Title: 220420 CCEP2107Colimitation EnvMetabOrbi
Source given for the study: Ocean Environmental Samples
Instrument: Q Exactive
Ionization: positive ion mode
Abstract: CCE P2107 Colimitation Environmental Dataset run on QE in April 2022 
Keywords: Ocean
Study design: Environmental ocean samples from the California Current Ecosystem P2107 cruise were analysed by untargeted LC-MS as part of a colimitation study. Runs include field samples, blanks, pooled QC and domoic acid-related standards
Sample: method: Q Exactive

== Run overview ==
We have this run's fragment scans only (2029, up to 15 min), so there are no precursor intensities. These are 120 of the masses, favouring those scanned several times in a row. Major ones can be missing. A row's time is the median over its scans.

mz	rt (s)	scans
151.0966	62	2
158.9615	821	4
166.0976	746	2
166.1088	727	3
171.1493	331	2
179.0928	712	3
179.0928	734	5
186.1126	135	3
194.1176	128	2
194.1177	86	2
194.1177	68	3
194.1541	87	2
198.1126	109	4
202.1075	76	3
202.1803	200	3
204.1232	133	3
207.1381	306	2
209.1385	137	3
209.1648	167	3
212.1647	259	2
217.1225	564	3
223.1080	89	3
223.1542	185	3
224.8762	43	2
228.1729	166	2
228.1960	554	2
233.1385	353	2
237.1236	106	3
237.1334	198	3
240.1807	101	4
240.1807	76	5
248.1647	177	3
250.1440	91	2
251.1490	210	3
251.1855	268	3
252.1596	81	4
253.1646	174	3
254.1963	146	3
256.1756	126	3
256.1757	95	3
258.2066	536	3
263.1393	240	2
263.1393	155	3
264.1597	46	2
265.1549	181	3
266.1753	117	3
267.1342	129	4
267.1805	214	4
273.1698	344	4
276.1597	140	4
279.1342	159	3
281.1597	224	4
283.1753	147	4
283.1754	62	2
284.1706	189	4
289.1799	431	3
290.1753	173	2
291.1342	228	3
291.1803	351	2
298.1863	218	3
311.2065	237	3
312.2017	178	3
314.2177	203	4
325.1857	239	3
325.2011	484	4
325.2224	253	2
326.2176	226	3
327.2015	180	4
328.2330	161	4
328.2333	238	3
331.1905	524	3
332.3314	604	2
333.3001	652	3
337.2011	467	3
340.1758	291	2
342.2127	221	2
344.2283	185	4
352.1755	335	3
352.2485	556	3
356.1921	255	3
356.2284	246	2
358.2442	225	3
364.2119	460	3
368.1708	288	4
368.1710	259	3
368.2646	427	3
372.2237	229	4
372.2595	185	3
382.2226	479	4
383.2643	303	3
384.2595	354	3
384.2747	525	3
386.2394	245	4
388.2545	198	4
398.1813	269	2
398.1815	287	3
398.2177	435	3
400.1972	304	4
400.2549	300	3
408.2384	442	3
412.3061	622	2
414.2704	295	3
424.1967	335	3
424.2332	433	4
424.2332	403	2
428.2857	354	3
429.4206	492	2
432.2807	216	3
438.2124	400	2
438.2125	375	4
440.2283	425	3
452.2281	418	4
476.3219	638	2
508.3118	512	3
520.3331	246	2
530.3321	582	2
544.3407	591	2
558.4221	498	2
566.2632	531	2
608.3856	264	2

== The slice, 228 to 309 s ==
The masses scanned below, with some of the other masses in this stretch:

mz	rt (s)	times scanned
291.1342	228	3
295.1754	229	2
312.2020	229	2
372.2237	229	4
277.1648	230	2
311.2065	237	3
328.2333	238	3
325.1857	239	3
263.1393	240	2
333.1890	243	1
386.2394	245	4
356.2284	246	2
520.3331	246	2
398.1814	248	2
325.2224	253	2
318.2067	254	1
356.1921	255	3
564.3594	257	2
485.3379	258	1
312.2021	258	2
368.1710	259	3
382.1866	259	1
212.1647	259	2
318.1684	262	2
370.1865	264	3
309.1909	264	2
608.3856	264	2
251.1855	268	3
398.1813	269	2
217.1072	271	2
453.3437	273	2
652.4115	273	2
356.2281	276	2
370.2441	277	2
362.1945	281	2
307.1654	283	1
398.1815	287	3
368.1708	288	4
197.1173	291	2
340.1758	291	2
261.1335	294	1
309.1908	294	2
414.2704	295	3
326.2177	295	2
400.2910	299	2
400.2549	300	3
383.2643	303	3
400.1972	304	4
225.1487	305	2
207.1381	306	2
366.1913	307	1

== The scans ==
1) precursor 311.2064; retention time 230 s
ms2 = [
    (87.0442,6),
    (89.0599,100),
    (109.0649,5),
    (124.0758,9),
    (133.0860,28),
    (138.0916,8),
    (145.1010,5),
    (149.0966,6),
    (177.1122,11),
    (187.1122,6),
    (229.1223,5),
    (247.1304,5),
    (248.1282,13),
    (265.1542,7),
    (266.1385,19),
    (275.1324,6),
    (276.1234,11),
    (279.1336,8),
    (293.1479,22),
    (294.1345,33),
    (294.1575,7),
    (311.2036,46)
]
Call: Ion C14H31O7+, likely [M+H]+ of C14H30O7; structure open.
Candidates for C14H30O7 [M+H]+, with the chance of each: CCC(CO)(CO)COCCOCCOCCOCCO: 0.22; not listed: 0.78
Peak assignments: m/z 87.0442 C4H7O2+; m/z 89.0599 C4H9O2+; m/z 109.0649 C7H9O+; m/z 133.0860 C6H13O3+; m/z 145.1010 C11H13+; m/z 149.0966 C10H13O+; m/z 177.1122 C8H17O4+; m/z 311.2036 C14H31O7+ (precursor)

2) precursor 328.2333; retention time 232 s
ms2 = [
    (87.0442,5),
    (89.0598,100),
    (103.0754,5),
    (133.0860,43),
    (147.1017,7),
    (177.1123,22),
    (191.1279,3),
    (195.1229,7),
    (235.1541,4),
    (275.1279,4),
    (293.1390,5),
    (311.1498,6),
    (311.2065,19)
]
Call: Appears at about the same time as scan 1, and the two masses fit one molecule, C14H30O7, as [M+H]+ there and [M+NH4]+ here. The ion is then C14H34NO7+.
Candidates for C14H30O7 [M+NH4]+, with the chance of each: OCCCOCCOCCOCCOCCOCCCO: 0.10; OCCCOCCCOCCOCCOCCOCCO (in silico): 0.05; CC(O)COC(C)COCCOCCOCCOCCO (in silico): 0.04; not listed: 0.81
Peak assignments: m/z 87.0442 C4H7O2+; m/z 89.0598 C4H9O2+; m/z 103.0754 C5H11O2+; m/z 133.0860 C6H13O3+; m/z 147.1017 C7H15O3+; m/z 177.1123 C8H17O4+; m/z 195.1229 C8H19O5+; m/z 311.2065 C14H31O7+ (loss of NH3)

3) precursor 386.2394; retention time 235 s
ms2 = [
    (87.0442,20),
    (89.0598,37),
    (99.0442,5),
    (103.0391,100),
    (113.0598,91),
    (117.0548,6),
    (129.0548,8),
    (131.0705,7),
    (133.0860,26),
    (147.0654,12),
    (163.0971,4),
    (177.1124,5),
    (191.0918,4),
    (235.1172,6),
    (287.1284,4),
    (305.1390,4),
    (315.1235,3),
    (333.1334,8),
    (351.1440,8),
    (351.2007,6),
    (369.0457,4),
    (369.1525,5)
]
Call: Ion C16H36NO9+, likely [M+NH4]+ of C16H32O9; structure open.
Peak assignments: m/z 87.0442 C4H7O2+; m/z 89.0598 C4H9O2+; m/z 99.0442 C5H7O2+; m/z 103.0391 C4H7O3+; m/z 113.0598 C6H9O2+; m/z 117.0548 C5H9O3+; m/z 129.0548 C6H9O3+; m/z 131.0705 C6H11O3+; m/z 133.0860 C6H13O3+; m/z 147.0654 C6H11O4+; m/z 177.1124 C8H17O4+; m/z 191.0918 C8H15O5+; m/z 351.2007 C16H31O8+ (loss of H2O + NH3)

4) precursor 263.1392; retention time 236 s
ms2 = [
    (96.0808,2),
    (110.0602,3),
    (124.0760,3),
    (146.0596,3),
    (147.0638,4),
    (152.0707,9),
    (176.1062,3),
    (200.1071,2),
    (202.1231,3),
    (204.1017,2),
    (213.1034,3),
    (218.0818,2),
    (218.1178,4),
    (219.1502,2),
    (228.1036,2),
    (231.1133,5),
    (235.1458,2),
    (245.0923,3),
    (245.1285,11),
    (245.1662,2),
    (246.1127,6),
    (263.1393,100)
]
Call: Ion formula C14H19N2O3+; adduct and structure open.
Peak assignments: m/z 96.0808 C6H10N+; m/z 110.0602 C6H8NO+; m/z 124.0760 C7H10NO+; m/z 146.0596 C9H8NO+; m/z 152.0707 C8H10NO2+; m/z 176.1062 C11H14NO+ (loss of C3H5NO2); m/z 200.1071 C13H14NO+ (loss of CH5NO2); m/z 202.1231 C13H16NO+ (loss of CH3NO2); m/z 204.1017 C12H14NO2+ (loss of C2H5NO); m/z 213.1034 C13H13N2O+; m/z 218.0818 C12H12NO3+ (loss of C2H7N); m/z 218.1178 C13H16NO2+ (loss of CH3NO); m/z 219.1502 C13H19N2O+ (loss of CO2); m/z 231.1133 C13H15N2O2+ (loss of CH4O); m/z 245.1285 C14H17N2O2+ (loss of H2O); m/z 246.1127 C14H16NO3+ (loss of NH3); m/z 263.1393 C14H19N2O3+ (precursor)

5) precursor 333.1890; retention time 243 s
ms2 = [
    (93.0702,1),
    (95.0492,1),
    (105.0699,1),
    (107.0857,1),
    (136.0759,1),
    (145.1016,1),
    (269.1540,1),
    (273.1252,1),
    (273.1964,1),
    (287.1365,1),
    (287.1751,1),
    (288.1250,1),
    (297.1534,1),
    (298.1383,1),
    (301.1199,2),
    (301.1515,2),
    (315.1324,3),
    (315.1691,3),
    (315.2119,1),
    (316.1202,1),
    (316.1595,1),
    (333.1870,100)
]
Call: Ion formula C14H30NaO7+; adduct and structure open. Another ion of the same compound would help confirm this.

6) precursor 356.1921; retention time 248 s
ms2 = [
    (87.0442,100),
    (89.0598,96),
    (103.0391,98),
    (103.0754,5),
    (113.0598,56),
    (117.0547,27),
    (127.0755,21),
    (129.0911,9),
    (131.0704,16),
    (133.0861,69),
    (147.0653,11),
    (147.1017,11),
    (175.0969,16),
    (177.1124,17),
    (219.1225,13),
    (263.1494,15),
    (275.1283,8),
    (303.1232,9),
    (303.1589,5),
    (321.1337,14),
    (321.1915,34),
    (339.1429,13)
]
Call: Ion C14H30NO9+, likely [M+NH4]+ of C14H26O9; structure open. A better scan would help confirm this.
Candidates for C14H26O9 [M+NH4]+, with the chance of each: COC(=O)COCCOCCOCCOCCOCC(=O)OC: 0.07; O=C(O)CCOCCOCCOCCOCCOCCC(=O)O: 0.04; not listed: 0.89
Peak assignments: m/z 87.0442 C4H7O2+; m/z 89.0598 C4H9O2+; m/z 103.0391 C4H7O3+; m/z 103.0754 C5H11O2+; m/z 113.0598 C6H9O2+; m/z 117.0547 C5H9O3+; m/z 127.0755 C7H11O2+; m/z 129.0911 C7H13O2+; m/z 131.0704 C6H11O3+; m/z 133.0861 C6H13O3+; m/z 147.0653 C6H11O4+; m/z 147.1017 C7H15O3+; m/z 175.0969 C8H15O4+; m/z 177.1124 C8H17O4+; m/z 219.1225 C10H19O5+; m/z 263.1494 C12H23O6+ (loss of C2H7NO3)

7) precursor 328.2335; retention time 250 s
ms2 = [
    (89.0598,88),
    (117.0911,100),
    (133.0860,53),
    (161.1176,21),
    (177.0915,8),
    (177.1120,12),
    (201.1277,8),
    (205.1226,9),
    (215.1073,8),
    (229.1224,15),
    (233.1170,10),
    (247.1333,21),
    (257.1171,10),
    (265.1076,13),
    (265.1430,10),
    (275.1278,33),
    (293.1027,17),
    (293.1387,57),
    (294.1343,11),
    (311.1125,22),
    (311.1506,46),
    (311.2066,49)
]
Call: This mass peaks at the same time as that of scan 1, and the two masses fit one molecule, C14H30O7, as [M+H]+ there and [M+NH4]+ here. [M+NH4]+ of C14H30O7; best candidate, uncertain: CCOCCOCCOCCOCCOCCOCCO. Likely class: Organooxygen compounds.
Candidates for C14H30O7 [M+NH4]+, with the chance of each: CCOCCOCCOCCOCCOCCOCCO: 0.51; not listed: 0.49
Peak assignments: m/z 89.0598 C4H9O2+; m/z 117.0911 C6H13O2+; m/z 133.0860 C6H13O3+; m/z 161.1176 C8H17O3+; m/z 177.0915 C11H13O2+; m/z 177.1120 C8H17O4+; m/z 311.2066 C14H31O7+ (loss of NH3)

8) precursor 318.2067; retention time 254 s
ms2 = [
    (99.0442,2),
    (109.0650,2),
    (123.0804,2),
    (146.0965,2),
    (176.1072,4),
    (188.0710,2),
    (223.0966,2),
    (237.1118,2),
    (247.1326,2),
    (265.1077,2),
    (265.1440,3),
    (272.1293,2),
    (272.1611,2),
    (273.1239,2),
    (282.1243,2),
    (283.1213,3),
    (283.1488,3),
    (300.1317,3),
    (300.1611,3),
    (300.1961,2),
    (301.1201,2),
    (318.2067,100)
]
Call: Tentative composition C19H28NO3+.
Peak assignments: m/z 99.0442 C5H7O2+; m/z 109.0650 C7H9O+; m/z 123.0804 C8H11O+; m/z 146.0965 C10H12N+; m/z 176.1072 C11H14NO+; m/z 188.0710 C11H10NO2+; m/z 247.1326 C15H19O3+ (loss of C4H9N); m/z 300.1961 C19H26NO2+ (loss of H2O); m/z 318.2067 C19H28NO3+ (precursor)

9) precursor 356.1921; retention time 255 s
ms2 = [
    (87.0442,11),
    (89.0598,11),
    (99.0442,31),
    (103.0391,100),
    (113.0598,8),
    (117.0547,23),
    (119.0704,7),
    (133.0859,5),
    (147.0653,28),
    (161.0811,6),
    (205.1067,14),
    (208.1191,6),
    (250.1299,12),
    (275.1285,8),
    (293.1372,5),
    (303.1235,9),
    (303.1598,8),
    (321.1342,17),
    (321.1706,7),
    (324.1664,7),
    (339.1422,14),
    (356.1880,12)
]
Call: [M+NH4]+ of C14H26O9; a weak lead is COC(=O)COCCOCCOCCOCCOCC(=O)OC or something close to it. A better scan would help confirm this.
Candidates for C14H26O9 [M+NH4]+, with the chance of each: COC(=O)COCCOCCOCCOCCOCC(=O)OC: 0.07; O=C(O)CCOCCOCCOCCOCCOCCC(=O)O: 0.04; not listed: 0.89
Peak assignments: m/z 87.0442 C4H7O2+; m/z 89.0598 C4H9O2+; m/z 99.0442 C5H7O2+; m/z 103.0391 C4H7O3+; m/z 113.0598 C6H9O2+; m/z 117.0547 C5H9O3+; m/z 119.0704 C5H11O3+; m/z 133.0859 C6H13O3+; m/z 147.0653 C6H11O4+; m/z 161.0811 C7H13O4+; m/z 205.1067 C9H17O5+; m/z 208.1191 C8H18NO5+; m/z 324.1664 C13H26NO8+ (loss of CH4O); m/z 356.1880 C14H30NO9+ (precursor)

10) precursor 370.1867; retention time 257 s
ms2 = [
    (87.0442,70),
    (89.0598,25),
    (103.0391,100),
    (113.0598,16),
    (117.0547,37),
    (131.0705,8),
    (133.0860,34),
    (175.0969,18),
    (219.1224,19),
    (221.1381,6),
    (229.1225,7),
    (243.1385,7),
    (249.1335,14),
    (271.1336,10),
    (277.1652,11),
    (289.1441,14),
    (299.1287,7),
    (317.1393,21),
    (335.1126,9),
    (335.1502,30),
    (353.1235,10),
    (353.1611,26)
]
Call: Ion C18H28NO7+, likely [M+NH4]+ of C18H24O7; structure open.
Peak assignments: m/z 87.0442 C4H7O2+; m/z 89.0598 C4H9O2+; m/z 103.0391 C4H7O3+; m/z 113.0598 C6H9O2+; m/z 117.0547 C5H9O3+; m/z 131.0705 C6H11O3+; m/z 133.0860 C6H13O3+; m/z 175.0969 C8H15O4+; m/z 219.1224 C10H19O5+; m/z 221.1381 C10H21O5+; m/z 229.1225 C15H17O2+; m/z 243.1385 C16H19O2+; m/z 249.1335 C11H21O6+; m/z 271.1336 C17H19O3+; m/z 277.1652 C13H25O6+ (loss of C5H3NO); m/z 289.1441 C17H21O4+; m/z 299.1287 C18H19O4+; m/z 317.1393 C18H21O5+ (loss of 2 H2O + NH3); m/z 335.1502 C18H23O6+ (loss of H2O + NH3)

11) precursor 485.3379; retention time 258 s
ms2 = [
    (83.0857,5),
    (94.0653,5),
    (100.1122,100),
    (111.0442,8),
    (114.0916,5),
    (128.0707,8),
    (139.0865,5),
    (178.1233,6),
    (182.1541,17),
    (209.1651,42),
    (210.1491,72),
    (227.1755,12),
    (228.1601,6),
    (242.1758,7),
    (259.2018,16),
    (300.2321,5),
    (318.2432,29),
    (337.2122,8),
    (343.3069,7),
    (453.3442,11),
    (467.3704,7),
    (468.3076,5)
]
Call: Ion formula C29H45N2O4+; adduct and structure open. A better scan would help confirm this.
Peak assignments: m/z 83.0857 C6H11+; m/z 94.0653 C6H8N+; m/z 100.1122 C6H14N+; m/z 111.0442 C6H7O2+; m/z 114.0916 C6H12NO+; m/z 128.0707 C6H10NO2+; m/z 139.0865 C7H11N2O+; m/z 178.1233 C11H16NO+; m/z 182.1541 C11H20NO+; m/z 209.1651 C12H21N2O+; m/z 210.1491 C12H20NO2+; m/z 227.1755 C12H23N2O2+; m/z 228.1601 C12H22NO3+; m/z 242.1758 C13H24NO3+; m/z 259.2018 C13H27N2O3+; m/z 300.2321 C20H30NO+; m/z 318.2432 C20H32NO2+; m/z 337.2122 C18H29N2O4+

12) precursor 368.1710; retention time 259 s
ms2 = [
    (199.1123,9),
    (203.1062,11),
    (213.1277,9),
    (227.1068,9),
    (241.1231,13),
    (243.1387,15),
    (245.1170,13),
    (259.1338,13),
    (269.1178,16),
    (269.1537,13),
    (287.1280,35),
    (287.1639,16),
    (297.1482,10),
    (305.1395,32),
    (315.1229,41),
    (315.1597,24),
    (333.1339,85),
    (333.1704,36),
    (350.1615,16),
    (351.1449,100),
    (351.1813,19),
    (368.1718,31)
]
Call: Ion formula C18H26NO7+; adduct and structure open.
Peak assignments: m/z 199.1123 C14H15O+; m/z 203.1062 C13H15O2+; m/z 213.1277 C15H17O+; m/z 227.1068 C15H15O2+; m/z 241.1231 C16H17O2+; m/z 243.1387 C16H19O2+; m/z 245.1170 C15H17O3+; m/z 259.1338 C16H19O3+; m/z 269.1178 C17H17O3+; m/z 287.1280 C17H19O4+; m/z 305.1395 C17H21O5+ (loss of CH5NO2); m/z 315.1229 C18H19O5+ (loss of 2 H2O + NH3); m/z 333.1339 C18H21O6+ (loss of H2O + NH3); m/z 351.1449 C18H23O7+ (loss of NH3); m/z 368.1718 C18H26NO7+ (precursor)

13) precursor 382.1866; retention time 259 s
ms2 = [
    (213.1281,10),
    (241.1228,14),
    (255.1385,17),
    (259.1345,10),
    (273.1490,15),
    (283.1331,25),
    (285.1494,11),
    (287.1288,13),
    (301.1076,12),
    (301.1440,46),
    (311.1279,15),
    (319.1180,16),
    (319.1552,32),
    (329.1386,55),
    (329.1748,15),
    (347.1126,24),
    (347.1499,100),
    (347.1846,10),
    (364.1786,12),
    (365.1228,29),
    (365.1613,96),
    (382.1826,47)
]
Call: Ion C19H28NO7+, likely [M+NH4]+ of C19H24O7; structure open.
Peak assignments: m/z 213.1281 C15H17O+; m/z 241.1228 C16H17O2+; m/z 255.1385 C17H19O2+; m/z 273.1490 C17H21O3+; m/z 283.1331 C18H19O3+; m/z 285.1494 C18H21O3+; m/z 287.1288 C17H19O4+; m/z 301.1076 C17H17O5+; m/z 301.1440 C18H21O4+; m/z 311.1279 C19H19O4+; m/z 319.1180 C17H19O6+; m/z 319.1552 C18H23O5+ (loss of CH5NO2); m/z 329.1386 C19H21O5+ (loss of 2 H2O + NH3); m/z 347.1499 C19H23O6+ (loss of H2O + NH3); m/z 382.1826 C19H28NO7+ (precursor)

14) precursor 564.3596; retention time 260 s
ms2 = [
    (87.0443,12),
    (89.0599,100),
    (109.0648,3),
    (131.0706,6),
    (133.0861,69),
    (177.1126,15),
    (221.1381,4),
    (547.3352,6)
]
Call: C24H50O13, [M+NH4]+: dodecaethylene glycol or an isomer (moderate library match). OCCOCCOCCOCCOCCOCCOCCOCCOCCOCCOCCOCCO.
Peak assignments: m/z 87.0443 C4H7O2+; m/z 89.0599 C4H9O2+; m/z 131.0706 C6H11O3+; m/z 133.0861 C6H13O3+; m/z 177.1126 C8H17O4+; m/z 221.1381 C10H21O5+

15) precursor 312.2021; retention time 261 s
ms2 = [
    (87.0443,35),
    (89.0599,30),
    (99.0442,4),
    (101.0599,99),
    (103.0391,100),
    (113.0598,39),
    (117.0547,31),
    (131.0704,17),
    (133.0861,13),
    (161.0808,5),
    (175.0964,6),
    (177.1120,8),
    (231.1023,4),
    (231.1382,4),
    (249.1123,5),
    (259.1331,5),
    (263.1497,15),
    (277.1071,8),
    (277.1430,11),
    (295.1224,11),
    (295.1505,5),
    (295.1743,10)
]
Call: Ion C13H30NO7+, likely [M+NH4]+ of C13H26O7; structure open.
Peak assignments: m/z 87.0443 C4H7O2+; m/z 89.0599 C4H9O2+; m/z 101.0599 C5H9O2+; m/z 103.0391 C4H7O3+; m/z 113.0598 C6H9O2+; m/z 117.0547 C5H9O3+; m/z 131.0704 C6H11O3+; m/z 133.0861 C6H13O3+; m/z 161.0808 C7H13O4+; m/z 177.1120 C8H17O4+; m/z 263.1497 C12H23O6+

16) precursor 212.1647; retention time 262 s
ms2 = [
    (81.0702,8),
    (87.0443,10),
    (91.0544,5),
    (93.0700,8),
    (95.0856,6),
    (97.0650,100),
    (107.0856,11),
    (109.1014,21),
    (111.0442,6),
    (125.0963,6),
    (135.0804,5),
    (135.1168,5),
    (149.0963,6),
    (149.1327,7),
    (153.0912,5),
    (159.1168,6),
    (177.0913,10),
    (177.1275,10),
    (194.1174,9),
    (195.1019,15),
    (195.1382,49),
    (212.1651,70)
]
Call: Ion formula C12H22NO2+; adduct and structure open.
Peak assignments: m/z 81.0702 C6H9+; m/z 87.0443 C4H7O2+; m/z 91.0544 C7H7+; m/z 93.0700 C7H9+; m/z 95.0856 C7H11+; m/z 97.0650 C6H9O+; m/z 107.0856 C8H11+; m/z 109.1014 C8H13+; m/z 111.0442 C6H7O2+; m/z 125.0963 C8H13O+ (loss of C4H9NO); m/z 135.0804 C9H11O+; m/z 135.1168 C10H15+ (loss of C2H7NO2); m/z 149.0963 C10H13O+; m/z 149.1327 C11H17+ (loss of CH5NO2); m/z 153.0912 C9H13O2+ (loss of C3H9N); m/z 159.1168 C12H15+ (loss of 2 H2O + NH3); m/z 177.1275 C12H17O+ (loss of H2O + NH3); m/z 195.1382 C12H19O2+ (loss of NH3); m/z 212.1651 C12H22NO2+ (precursor)

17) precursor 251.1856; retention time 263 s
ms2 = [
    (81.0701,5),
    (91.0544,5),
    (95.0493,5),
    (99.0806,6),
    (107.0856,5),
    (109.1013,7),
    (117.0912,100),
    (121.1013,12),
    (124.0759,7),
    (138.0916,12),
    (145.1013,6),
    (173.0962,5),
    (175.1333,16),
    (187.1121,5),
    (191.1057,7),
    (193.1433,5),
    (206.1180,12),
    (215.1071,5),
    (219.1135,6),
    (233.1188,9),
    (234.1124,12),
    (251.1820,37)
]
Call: Ion C12H27O5+, likely [M+H]+ of C12H26O5; structure open. Likely class: Organooxygen compounds.
Peak assignments: m/z 81.0701 C6H9+; m/z 91.0544 C7H7+; m/z 95.0493 C6H7O+; m/z 99.0806 C6H11O+; m/z 107.0856 C8H11+; m/z 109.1013 C8H13+; m/z 117.0912 C6H13O2+; m/z 121.1013 C9H13+; m/z 175.1333 C9H19O3+ (loss of C3H8O2); m/z 193.1433 C9H21O4+ (loss of C3H6O)

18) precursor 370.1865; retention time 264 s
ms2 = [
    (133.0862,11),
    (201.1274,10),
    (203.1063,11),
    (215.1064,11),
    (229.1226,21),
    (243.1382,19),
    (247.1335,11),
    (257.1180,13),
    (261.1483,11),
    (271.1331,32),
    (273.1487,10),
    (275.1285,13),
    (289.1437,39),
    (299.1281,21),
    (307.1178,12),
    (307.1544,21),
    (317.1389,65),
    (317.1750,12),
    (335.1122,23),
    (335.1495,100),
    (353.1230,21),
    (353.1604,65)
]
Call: Ion C18H28NO7+, likely [M+NH4]+ of C18H24O7; structure open.
Peak assignments: m/z 133.0862 C6H13O3+; m/z 201.1274 C14H17O+; m/z 203.1063 C13H15O2+; m/z 229.1226 C15H17O2+; m/z 243.1382 C16H19O2+; m/z 247.1335 C15H19O3+; m/z 257.1180 C16H17O3+; m/z 261.1483 C16H21O3+; m/z 271.1331 C17H19O3+; m/z 273.1487 C17H21O3+; m/z 275.1285 C16H19O4+; m/z 289.1437 C17H21O4+; m/z 299.1281 C18H19O4+; m/z 307.1178 C16H19O6+; m/z 307.1544 C17H23O5+ (loss of CH5NO2); m/z 317.1389 C18H21O5+ (loss of 2 H2O + NH3); m/z 335.1495 C18H23O6+ (loss of H2O + NH3); m/z 353.1604 C18H25O7+ (loss of NH3)

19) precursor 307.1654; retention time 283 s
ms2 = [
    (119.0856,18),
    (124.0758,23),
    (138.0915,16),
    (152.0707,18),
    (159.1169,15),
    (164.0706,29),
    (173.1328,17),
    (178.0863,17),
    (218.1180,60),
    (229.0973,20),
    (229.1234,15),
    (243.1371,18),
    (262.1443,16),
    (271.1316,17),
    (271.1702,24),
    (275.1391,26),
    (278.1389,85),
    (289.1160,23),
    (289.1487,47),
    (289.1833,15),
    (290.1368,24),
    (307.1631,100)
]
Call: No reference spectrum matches. Formula: undetermined. Losses from the precursor: CH4O to 275.1391, CH3NO to 262.1443. Small ions: 173.1328 C13H17+, 159.1169 C12H15+, 152.0707 C8H10NO2+, 138.0915 C8H12NO+, 124.0758 C7H10NO+, 119.0856 C9H11+.

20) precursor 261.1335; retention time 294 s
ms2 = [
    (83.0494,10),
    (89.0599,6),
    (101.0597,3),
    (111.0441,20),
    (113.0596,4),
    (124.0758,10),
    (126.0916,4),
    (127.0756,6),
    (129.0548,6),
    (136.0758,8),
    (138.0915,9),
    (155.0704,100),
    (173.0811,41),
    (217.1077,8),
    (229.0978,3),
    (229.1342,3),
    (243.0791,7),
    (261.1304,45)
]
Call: Likely magnesium adduct ion: MgC12H19N3O2+.

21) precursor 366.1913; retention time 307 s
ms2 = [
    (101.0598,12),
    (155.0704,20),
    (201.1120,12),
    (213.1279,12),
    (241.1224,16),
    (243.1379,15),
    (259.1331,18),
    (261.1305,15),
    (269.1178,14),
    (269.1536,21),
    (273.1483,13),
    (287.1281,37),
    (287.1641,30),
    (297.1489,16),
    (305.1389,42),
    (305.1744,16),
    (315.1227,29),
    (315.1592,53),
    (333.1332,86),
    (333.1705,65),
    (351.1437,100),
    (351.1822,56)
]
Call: Ion formula C19H28NO6+; adduct and structure open. A better scan would help confirm this.

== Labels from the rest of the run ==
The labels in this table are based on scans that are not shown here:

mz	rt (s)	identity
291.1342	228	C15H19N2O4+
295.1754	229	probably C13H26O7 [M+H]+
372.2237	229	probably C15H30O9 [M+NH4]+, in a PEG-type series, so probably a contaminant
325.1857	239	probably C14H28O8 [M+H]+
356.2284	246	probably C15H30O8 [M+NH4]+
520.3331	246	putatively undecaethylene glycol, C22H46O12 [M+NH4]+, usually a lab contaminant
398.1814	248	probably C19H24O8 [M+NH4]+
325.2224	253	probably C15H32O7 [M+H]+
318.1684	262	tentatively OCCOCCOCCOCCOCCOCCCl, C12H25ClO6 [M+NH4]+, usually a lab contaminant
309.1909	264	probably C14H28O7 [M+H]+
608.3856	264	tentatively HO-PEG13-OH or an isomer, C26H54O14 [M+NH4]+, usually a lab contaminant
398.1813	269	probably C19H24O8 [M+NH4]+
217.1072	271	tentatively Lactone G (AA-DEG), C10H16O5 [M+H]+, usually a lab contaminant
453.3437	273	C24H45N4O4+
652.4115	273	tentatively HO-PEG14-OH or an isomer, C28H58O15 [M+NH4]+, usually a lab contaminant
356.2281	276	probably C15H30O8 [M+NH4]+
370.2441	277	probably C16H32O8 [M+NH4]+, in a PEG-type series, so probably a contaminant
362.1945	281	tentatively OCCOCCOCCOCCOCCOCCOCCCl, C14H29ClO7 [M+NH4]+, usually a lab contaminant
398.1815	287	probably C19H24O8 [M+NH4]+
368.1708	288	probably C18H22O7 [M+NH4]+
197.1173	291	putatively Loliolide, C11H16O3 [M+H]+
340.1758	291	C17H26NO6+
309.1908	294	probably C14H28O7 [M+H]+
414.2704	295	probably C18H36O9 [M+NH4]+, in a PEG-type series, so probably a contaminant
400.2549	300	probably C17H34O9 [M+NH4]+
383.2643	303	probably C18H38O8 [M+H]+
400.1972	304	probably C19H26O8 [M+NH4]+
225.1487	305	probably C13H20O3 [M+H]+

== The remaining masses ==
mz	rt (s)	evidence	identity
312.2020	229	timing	probably [M+NH4]+ of the molecule that gives 295.1754 (C13H26O7)
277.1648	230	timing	probably [M+H-H2O]+ of the molecule that gives 295.1754 (C13H26O7)
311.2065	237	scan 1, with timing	probably [M+H]+ of the molecule that gives 328.2333 (tentatively CCOCCOCCOCCOCCOCCOCCO), usually a lab contaminant
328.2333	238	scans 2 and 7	tentatively CCOCCOCCOCCOCCOCCOCCO, C14H30O7 [M+NH4]+, usually a lab contaminant
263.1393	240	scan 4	C14H19N2O3+
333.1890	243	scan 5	probably C14H30NaO7+
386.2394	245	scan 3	probably C16H32O9 [M+NH4]+
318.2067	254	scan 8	tentatively C19H28NO3+
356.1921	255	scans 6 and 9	tentatively COC(=O)COCCOCCOCCOCCOCC(=O)OC or an isomer, C14H26O9 [M+NH4]+, usually a lab contaminant
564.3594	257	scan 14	tentatively dodecaethylene glycol or an isomer, C24H50O13 [M+NH4]+, usually a lab contaminant
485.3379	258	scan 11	probably C29H45N2O4+
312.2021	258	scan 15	probably C13H26O7 [M+NH4]+
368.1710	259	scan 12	C18H26NO7+
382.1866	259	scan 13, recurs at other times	probably C19H24O7 [M+NH4]+ (perhaps background, or a peak's tail)
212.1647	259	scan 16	C12H22NO2+
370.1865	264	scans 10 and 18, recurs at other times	probably C18H24O7 [M+NH4]+ (perhaps background, or a peak's tail)
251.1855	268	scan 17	probably C12H26O5 [M+H]+
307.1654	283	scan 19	not assigned
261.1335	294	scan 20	probably a magnesium adduct ion
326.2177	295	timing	probably [M+NH4]+ of the molecule that gives 309.1908 (C14H28O7)
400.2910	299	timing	probably [M+NH4]+ of the molecule that gives 383.2643 (C18H38O8)
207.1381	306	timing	probably [M+H-H2O]+ of the molecule that gives 225.1487 (C13H20O3)
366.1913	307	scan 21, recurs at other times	probably C19H28NO6+ (perhaps background, or a peak's tail)

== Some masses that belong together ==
- At 229 s, 3 masses probably come from one molecule, C13H26O7: 295.1754 [M+H]+, 312.2020 [M+NH4]+ and 277.1648 [M+H-H2O]+.
- At 238 s, 2 masses probably come from one molecule, tentatively CCOCCOCCOCCOCCOCCOCCO (C14H30O7), usually a lab contaminant: 328.2333 [M+NH4]+ and 311.2065 [M+H]+.
- At 294 s, 2 masses probably come from one molecule, C14H28O7: 309.1908 [M+H]+ and 326.2177 [M+NH4]+.
- At 303 s, 2 masses probably come from one molecule, C18H38O8: 383.2643 [M+H]+ and 400.2910 [M+NH4]+.
- At 305 s, 2 masses probably come from one molecule, C13H20O3: 225.1487 [M+H]+ and 207.1381 [M+H-H2O]+.